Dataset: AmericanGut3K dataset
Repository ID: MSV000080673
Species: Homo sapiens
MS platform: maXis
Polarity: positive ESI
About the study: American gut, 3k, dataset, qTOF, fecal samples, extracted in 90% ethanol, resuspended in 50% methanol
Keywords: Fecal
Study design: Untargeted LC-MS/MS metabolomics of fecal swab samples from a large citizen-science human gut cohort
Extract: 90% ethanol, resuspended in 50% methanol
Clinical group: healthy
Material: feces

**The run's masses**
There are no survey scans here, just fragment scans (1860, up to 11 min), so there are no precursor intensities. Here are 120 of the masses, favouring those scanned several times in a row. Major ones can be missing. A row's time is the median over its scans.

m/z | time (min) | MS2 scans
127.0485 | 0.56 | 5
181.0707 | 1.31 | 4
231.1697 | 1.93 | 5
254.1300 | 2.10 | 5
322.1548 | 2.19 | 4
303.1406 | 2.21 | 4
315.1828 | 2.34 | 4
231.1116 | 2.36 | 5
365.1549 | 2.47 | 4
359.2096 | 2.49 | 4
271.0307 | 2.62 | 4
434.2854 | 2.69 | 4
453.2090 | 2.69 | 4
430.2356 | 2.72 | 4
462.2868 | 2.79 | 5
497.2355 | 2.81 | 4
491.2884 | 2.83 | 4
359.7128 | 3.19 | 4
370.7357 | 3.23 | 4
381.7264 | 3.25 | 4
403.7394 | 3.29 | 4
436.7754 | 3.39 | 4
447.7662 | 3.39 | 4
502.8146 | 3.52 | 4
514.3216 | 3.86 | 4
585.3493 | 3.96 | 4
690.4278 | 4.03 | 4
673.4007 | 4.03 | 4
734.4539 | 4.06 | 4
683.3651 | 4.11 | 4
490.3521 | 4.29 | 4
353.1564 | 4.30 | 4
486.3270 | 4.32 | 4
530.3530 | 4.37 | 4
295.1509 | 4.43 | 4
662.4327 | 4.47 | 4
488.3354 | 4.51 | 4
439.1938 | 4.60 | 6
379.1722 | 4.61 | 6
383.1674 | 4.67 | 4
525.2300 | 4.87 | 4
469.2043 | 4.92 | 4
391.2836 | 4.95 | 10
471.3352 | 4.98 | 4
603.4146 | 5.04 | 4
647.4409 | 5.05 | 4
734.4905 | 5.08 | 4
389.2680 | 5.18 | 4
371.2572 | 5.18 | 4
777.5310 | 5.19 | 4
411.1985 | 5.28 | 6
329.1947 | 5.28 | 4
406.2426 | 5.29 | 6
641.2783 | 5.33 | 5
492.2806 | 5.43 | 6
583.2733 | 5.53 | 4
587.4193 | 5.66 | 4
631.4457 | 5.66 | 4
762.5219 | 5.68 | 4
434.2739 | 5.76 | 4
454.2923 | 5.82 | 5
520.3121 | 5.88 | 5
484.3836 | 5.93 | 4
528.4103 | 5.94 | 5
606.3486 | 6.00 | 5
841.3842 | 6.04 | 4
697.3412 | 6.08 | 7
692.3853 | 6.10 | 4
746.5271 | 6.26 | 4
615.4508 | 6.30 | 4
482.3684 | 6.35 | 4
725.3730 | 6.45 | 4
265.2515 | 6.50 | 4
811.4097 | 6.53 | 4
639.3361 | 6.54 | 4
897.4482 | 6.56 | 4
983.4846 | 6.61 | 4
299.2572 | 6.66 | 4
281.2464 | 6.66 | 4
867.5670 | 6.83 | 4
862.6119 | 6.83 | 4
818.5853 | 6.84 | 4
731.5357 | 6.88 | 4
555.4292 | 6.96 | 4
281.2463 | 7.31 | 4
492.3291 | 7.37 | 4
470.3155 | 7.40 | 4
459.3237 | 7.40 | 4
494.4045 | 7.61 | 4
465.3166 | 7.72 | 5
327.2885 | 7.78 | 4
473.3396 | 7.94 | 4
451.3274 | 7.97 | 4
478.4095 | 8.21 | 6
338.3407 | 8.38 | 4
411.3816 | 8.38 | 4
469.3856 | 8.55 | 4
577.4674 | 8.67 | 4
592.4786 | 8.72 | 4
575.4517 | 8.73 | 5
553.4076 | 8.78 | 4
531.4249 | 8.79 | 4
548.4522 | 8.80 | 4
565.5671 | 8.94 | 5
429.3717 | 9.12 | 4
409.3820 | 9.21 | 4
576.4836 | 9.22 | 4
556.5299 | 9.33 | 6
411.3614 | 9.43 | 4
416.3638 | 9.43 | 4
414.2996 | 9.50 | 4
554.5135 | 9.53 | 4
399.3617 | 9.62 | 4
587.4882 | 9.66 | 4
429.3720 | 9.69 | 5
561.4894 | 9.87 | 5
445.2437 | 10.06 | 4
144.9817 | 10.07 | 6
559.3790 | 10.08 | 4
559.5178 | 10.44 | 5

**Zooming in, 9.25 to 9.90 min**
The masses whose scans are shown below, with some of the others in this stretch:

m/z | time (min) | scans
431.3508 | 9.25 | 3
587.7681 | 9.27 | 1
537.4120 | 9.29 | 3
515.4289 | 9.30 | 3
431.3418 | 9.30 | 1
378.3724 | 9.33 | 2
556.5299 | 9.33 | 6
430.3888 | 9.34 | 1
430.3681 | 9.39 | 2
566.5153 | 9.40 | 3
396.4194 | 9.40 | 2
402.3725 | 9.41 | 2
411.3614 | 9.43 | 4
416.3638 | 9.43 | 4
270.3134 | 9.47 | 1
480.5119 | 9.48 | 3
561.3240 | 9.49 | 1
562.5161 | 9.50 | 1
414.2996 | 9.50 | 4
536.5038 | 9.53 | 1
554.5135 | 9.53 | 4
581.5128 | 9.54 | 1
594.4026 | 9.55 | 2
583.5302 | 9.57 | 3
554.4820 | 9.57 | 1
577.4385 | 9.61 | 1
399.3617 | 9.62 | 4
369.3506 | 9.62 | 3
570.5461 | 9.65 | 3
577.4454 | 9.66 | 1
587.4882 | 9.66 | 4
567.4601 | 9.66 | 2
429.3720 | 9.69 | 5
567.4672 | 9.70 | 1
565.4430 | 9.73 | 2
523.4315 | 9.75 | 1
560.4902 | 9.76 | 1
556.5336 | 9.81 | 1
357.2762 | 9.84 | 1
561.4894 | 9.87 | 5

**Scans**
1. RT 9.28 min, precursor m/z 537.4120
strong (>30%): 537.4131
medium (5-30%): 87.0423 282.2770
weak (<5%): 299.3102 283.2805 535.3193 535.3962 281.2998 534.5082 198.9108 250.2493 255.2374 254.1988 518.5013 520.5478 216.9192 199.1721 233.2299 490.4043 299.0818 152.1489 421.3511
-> Ion formula C30H58NaO6+; adduct and structure open. This ion alone may not settle the call.

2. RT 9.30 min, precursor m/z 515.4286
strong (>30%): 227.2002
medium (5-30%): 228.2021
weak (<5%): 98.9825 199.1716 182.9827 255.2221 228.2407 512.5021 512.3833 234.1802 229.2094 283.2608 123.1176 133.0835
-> [M+H]+ of C30H58O6; a weak lead is 2-[2-(2-dodecanoyloxyethoxy)ethoxy]ethyl dodecanoate, CCCCCCCCCCCC(=O)OCCOCCOCCOC(=O)CCCCCCCCCCC or something close to it. Confidence 0.52.
Peak formulas, by exact mass: 227.2002 = C14H27O2+

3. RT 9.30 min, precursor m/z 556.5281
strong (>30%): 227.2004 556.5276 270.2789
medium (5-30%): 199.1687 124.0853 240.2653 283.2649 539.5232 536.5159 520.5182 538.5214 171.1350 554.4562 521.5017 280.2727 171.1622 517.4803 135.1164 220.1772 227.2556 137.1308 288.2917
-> Best ion formula, uncertain: C34H70NO4+. Confidence 0.80.
Peak formulas, by exact mass: 556.5276 = C34H70NO4+ (precursor); 538.5214 = C34H68NO3+ (loss of H2O); 270.2789 = C17H36NO+; 240.2653 = C16H34N+; 227.2004 = C14H27O2+; 199.1687 = C12H23O2+; 171.1350 = C10H19O2+; 137.1308 = C10H17+; 135.1164 = C10H15+

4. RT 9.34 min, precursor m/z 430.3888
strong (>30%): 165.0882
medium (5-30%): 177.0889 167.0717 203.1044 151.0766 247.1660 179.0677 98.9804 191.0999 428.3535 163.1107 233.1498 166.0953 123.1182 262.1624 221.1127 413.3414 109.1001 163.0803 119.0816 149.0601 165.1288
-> Best ion formula, uncertain: C25H52NO4+. This scan alone may not settle the call.

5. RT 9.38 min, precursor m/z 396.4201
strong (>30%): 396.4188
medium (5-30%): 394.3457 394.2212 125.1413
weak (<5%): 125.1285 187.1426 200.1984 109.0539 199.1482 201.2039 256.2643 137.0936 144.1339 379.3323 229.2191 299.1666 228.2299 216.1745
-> Ion formula C26H54NO+; adduct and structure open. This scan alone may not settle the call.

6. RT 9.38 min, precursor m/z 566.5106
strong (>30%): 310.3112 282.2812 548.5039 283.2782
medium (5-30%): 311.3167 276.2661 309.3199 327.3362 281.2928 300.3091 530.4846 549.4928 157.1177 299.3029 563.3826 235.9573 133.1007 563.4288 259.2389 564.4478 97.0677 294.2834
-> Ion C35H68NO4+, likely [M+H]+ of C35H67NO4; structure open.

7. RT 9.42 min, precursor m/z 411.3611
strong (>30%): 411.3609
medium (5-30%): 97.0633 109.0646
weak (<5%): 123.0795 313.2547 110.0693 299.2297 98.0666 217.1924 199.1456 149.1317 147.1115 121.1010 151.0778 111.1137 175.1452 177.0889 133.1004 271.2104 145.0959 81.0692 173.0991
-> Best ion formula, uncertain: C29H47O+. Confidence 0.57. Class: Steroids and steroid derivatives.
Peak formulas, by exact mass: 411.3609 = C29H47O+ (precursor); 217.1924 = C16H25+ (loss of C13H22O); 199.1456 = C15H19+; 175.1452 = C13H19+; 149.1317 = C11H17+; 133.1004 = C10H13+; 123.0795 = C8H11O+; 121.1010 = C9H13+; 109.0646 = C7H9O+; 97.0633 = C6H9O+; 81.0692 = C6H9+
Structure candidates for C29H46O [M+H]+, most likely first: 0.09 Stigmasta-4,22-dien-3-one, CCC(C=CC(C)C1CCC2C3CCC4=CC(=O)CCC4(C)C3CCC12C)C(C)C; 0.07 C=C(CCC(C)C1CCC2C3CCC4=CC(=O)CCC4(C)C3CCC12C)C(C)(C)C; 0.06 CCC(=CCC(C)C)C(C)C1CCC2C3CCC4=CC(=O)CCC4(C)C3CCC12C; 0.05 C=C(C)C(C)(C)CCC(C)C1CCC2C3CCC4=CC(=O)CCC4(C)C3CCC12C; 0.03 Stigmasta-4,25-dien-3-one, C=C(C)C(CC)CCC(C)C1CCC2C3CCC4=CC(=O)CCC4(C)C3CCC12C; 0.70 none of these

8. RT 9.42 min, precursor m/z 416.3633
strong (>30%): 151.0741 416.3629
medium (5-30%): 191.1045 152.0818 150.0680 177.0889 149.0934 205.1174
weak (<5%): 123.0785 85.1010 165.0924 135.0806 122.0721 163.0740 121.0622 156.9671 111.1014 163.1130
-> Formula candidates: C26H46N3O+, score 0.20. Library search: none.

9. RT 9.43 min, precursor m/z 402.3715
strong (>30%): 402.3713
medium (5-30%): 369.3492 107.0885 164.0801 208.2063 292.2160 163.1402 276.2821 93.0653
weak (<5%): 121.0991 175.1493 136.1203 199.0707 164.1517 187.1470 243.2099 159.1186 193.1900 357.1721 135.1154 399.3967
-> Best ion formula, uncertain: C27H48NO+. This scan alone may not settle the call.

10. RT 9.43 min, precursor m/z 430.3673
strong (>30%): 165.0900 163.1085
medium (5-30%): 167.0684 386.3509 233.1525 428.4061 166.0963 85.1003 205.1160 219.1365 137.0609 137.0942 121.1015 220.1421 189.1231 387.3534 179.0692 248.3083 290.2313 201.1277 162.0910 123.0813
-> Fragments with one fitting formula: 123.0813 C8H11O+, 121.1015 C9H13+, 85.1003 C6H13+. No confident formula. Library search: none.

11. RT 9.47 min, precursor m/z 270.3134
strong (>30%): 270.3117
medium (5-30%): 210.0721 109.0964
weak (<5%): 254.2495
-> Best ion formula, uncertain: C18H40N+.

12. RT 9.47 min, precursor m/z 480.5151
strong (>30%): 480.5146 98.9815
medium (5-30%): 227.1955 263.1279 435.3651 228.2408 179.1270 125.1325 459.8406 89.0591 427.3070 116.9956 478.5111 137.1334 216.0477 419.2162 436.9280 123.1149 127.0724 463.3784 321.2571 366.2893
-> Best ion formula, uncertain: C32H66NO+. This scan alone may not settle the call.

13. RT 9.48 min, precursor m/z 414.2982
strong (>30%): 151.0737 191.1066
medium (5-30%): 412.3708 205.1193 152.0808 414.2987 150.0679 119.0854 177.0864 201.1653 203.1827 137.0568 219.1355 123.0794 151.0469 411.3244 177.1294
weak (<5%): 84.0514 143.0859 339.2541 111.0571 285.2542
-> Ion formula C26H40NO3+; adduct and structure open. This scan alone may not settle the call. Confidence 0.96.
Peak formulas, by exact mass: 414.2987 = C26H40NO3+ (precursor); 285.2542 = C21H33+ (loss of C5H7NO3); 219.1355 = C14H19O2+ (loss of C12H21NO); 205.1193 = C13H17O2+; 191.1066 = C12H15O2+; 151.0737 = C9H11O2+; 143.0859 = C11H11+; 123.0794 = C8H11O+; 119.0854 = C9H11+

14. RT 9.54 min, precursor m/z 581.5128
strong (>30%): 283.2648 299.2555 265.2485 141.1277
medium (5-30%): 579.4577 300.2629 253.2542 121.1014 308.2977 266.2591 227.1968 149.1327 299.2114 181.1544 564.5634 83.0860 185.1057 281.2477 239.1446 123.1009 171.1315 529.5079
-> Best ion formula, uncertain: C36H69O5+. Confidence 0.80.
Peak formulas, by exact mass: 299.2555 = C18H35O3+; 281.2477 = C18H33O2+; 265.2485 = C18H33O+; 227.1968 = C14H27O2+; 149.1327 = C11H17+; 141.1277 = C9H17O+; 121.1014 = C9H13+; 83.0860 = C6H11+

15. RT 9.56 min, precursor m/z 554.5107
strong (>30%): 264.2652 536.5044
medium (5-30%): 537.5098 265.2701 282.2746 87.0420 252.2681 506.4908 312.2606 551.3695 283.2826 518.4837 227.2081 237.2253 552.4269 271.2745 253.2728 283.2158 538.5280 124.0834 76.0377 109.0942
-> Ion C34H68NO4+, likely [M+H]+ of C34H67NO4; structure open. Confidence 0.90. Class: Organooxygen compounds.
Peak formulas, by exact mass: 536.5044 = C34H66NO3+ (loss of H2O); 518.4837 = C34H64NO2+ (loss of 2 H2O); 506.4908 = C33H64NO2+ (loss of CH4O2); 282.2746 = C18H36NO+; 264.2652 = C18H34N+; 252.2681 = C17H34N+; 87.0420 = C4H7O2+; 76.0377 = C2H6NO2+

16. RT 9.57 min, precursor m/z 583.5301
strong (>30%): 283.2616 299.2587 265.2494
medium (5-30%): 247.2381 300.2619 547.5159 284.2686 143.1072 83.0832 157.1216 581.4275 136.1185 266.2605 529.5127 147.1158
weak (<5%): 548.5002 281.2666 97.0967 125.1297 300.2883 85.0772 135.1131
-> Ion C36H71O5+, likely [M+H]+ of C36H70O5; structure open. Confidence 0.88. Class: Fatty Acyls.
Peak formulas, by exact mass: 529.5127 = C33H69O4+ (loss of C3H2O); 299.2587 = C18H35O3+; 283.2616 = C18H35O2+; 265.2494 = C18H33O+; 247.2381 = C18H31+; 157.1216 = C9H17O2+; 147.1158 = C11H15+; 143.1072 = C8H15O2+; 125.1297 = C9H17+; 83.0832 = C6H11+
Structure candidates for C36H70O5 [M+H]+, most likely first: 0.13 12-(12-hydroxyoctadecanoyloxy)octadecanoic acid, CCCCCCC(O)CCCCCCCCCCC(=O)OC(CCCCCC)CCCCCCCCCCC(=O)O; 0.06 12-(7-hydroxyoctadecanoyloxy)octadecanoic acid, CCCCCCCCCCCC(O)CCCCCC(=O)OC(CCCCCC)CCCCCCCCCCC(=O)O; 0.81 none of these

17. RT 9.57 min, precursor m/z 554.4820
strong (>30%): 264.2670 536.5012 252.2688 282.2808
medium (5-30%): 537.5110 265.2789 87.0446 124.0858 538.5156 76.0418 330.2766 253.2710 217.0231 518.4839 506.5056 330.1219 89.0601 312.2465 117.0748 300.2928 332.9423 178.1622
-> [M+H]+ of C33H63NO5; a weak lead is CC(C)CCCCCCCCCCCC(=O)OC(CCCCCCCCCCC(C)C)CC(=O)NCC(=O)O or something close to it. Confidence 0.51. Class: Carboxylic acids and derivatives. This scan alone may not settle the call.
Peak formulas, by exact mass: 264.2670 = C18H34N+; 252.2688 = C17H34N+; 87.0446 = C4H7O2+
Structure candidates for C33H63NO5 [M+H]+, most likely first: 0.12 CC(C)CCCCCCCCCCCC(=O)OC(CCCCCCCCCCC(C)C)CC(=O)NCC(=O)O; 0.08 Topostin B-553, CCCCCCCCCCCCCC(CC(=O)NCC(=O)O)OC(=O)CCCCCCCCCCCC(C)C; 0.80 none of these

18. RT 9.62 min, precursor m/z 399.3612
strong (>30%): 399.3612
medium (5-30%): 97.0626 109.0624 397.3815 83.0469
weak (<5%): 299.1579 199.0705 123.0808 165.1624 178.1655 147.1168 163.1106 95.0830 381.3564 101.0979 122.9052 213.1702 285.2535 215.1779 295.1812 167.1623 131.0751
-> Ion C28H47O+, likely [M+H]+ of C28H46O; structure open. Confidence 0.71. Class: Steroids and steroid derivatives.
Peak formulas, by exact mass: 399.3612 = C28H47O+ (precursor); 285.2535 = C21H33+ (loss of C7H14O); 215.1779 = C16H23+ (loss of C12H24O); 165.1624 = C12H21+; 163.1106 = C11H15O+; 147.1168 = C11H15+; 123.0808 = C8H11O+; 109.0624 = C7H9O+; 97.0626 = C6H9O+; 95.0830 = C7H11+; 83.0469 = C5H7O+
Structure candidates for C28H46O [M+H]+, most likely first: 0.21 CCC(C)CCCC(C)C1CCC2C3CCC4=CC(=O)CCC4(C)C3CCC12C; 0.12 campest-4-en-3-one, CC(C)C(C)CCC(C)C1CCC2C3CCC4=CC(=O)CCC4(C)C3CCC12C; 0.04 CCC(CCCC1CCC2C3CCC4=CC(=O)CCC4(C)C3CCC12C)C(C)C; 0.03 CCC(CCCC(C)C)C1CCC2C3CCC4=CC(=O)CCC4(C)C3CCC12C; 0.60 none of these

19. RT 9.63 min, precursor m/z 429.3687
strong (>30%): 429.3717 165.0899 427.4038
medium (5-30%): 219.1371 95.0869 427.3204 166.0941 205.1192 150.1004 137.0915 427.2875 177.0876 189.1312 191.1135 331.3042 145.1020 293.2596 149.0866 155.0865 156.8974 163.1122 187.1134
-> Ion formula C29H49O2+; adduct and structure open. This scan alone may not settle the call. Confidence 0.97.
Peak formulas, by exact mass: 429.3717 = C29H49O2+ (precursor); 219.1371 = C14H19O2+; 205.1192 = C13H17O2+; 165.0899 = C10H13O2+; 163.1122 = C11H15O+; 145.1020 = C11H13+

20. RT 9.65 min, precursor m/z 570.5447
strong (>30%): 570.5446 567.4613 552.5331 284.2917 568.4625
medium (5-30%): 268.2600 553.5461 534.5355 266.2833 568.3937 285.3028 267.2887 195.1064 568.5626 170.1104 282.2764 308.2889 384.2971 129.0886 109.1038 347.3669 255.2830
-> Best ion formula, uncertain: C35H72NO4+.

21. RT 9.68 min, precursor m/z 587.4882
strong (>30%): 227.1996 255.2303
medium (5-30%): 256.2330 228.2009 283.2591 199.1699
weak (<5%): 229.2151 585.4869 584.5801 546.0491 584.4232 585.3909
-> Ion C34H67O7+, likely [M+H]+ of C34H66O7; structure open. Confidence 0.88.
Peak formulas, by exact mass: 283.2591 = C18H35O2+; 255.2303 = C16H31O2+; 227.1996 = C14H27O2+; 199.1699 = C12H23O2+
Structure candidates for C34H66O7 [M+H]+, most likely first: 0.21 CCCCCCCCCCCCCC(=O)OCCOCCOCCOCCOC(=O)CCCCCCCCCCC (in silico); 0.79 none of these

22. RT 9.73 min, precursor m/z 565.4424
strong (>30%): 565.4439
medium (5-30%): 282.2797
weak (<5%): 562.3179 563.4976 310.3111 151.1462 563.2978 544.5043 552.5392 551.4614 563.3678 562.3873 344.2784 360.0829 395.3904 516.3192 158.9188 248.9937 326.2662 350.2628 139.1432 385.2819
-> Best ion formula, uncertain: C32H62NaO6+. This ion alone may not settle the call.

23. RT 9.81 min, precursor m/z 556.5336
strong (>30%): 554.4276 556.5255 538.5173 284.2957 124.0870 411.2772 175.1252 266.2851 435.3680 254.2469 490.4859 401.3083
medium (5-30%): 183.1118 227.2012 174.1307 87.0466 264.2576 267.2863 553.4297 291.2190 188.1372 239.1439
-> Ion formula C34H70NO4+; adduct and structure open. This scan alone may not settle the call.

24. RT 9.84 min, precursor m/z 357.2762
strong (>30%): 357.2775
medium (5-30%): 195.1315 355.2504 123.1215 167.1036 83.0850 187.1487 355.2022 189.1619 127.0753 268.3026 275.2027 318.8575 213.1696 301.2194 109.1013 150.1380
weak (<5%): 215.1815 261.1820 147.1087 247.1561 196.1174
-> Ion formula C24H37O2+; adduct and structure open. This scan alone may not settle the call.

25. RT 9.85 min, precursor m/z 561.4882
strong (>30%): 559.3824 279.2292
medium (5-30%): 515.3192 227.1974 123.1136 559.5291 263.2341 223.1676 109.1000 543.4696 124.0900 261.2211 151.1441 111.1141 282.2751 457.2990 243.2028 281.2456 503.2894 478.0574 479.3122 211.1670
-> Best ion formula, uncertain: C36H65O4+. This scan alone may not settle the call.

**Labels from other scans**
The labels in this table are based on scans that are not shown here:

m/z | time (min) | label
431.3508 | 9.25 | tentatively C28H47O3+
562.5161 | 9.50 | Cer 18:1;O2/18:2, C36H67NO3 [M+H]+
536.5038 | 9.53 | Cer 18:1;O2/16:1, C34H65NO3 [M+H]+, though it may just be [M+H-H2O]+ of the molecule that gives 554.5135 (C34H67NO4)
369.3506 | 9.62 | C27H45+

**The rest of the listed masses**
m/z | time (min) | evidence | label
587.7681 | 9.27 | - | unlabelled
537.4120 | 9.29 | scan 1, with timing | probably [M+Na]+ of the molecule that gives 515.4289 (C30H58O6), usually a lab contaminant
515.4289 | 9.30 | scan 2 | tentatively 2-[2-(2-dodecanoyloxyethoxy)ethoxy]ethyl dodecanoate or an isomer, C30H58O6 [M+H]+, usually a lab contaminant
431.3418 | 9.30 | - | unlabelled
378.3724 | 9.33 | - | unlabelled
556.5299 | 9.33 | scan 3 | tentatively C34H70NO4+
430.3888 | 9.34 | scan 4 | tentatively C25H52NO4+
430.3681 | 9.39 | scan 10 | unlabelled
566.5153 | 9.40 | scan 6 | probably C35H67NO4 [M+H]+
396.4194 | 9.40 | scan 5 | probably C26H54NO+
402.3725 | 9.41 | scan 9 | tentatively C27H48NO+
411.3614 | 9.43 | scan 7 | tentatively C29H47O+
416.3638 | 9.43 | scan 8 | unlabelled
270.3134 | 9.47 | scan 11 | tentatively C18H40N+
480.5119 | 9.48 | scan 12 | tentatively C32H66NO+
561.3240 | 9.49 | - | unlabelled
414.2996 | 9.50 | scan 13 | probably C26H40NO3+
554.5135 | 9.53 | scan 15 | probably C34H67NO4 [M+H]+
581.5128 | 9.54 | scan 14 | tentatively C36H69O5+
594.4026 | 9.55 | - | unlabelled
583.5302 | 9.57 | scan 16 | probably C36H70O5 [M+H]+
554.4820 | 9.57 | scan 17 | tentatively CC(C)CCCCCCCCCCCC(=O)OC(CCCCCCCCCCC(C)C)CC(=O)NCC(=O)O or an isomer, C33H63NO5 [M+H]+
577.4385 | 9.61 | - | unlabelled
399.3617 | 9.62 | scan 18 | probably C28H46O [M+H]+
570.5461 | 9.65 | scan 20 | tentatively C35H72NO4+
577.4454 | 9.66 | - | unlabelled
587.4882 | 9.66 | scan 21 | probably C34H66O7 [M+H]+
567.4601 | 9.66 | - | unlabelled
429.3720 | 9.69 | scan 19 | probably C29H49O2+
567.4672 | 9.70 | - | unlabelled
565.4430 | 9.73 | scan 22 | tentatively C32H62NaO6+
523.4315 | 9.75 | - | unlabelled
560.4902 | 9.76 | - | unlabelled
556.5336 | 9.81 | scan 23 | probably C34H70NO4+
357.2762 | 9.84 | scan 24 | probably C24H37O2+
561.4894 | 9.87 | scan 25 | tentatively C36H65O4+

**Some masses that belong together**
- At 9.30 min, 2 masses probably come from one molecule, tentatively 2-[2-(2-dodecanoyloxyethoxy)ethoxy]ethyl dodecanoate or an isomer (C30H58O6), usually a lab contaminant: 515.4289 [M+H]+ and 537.4120 [M+Na]+.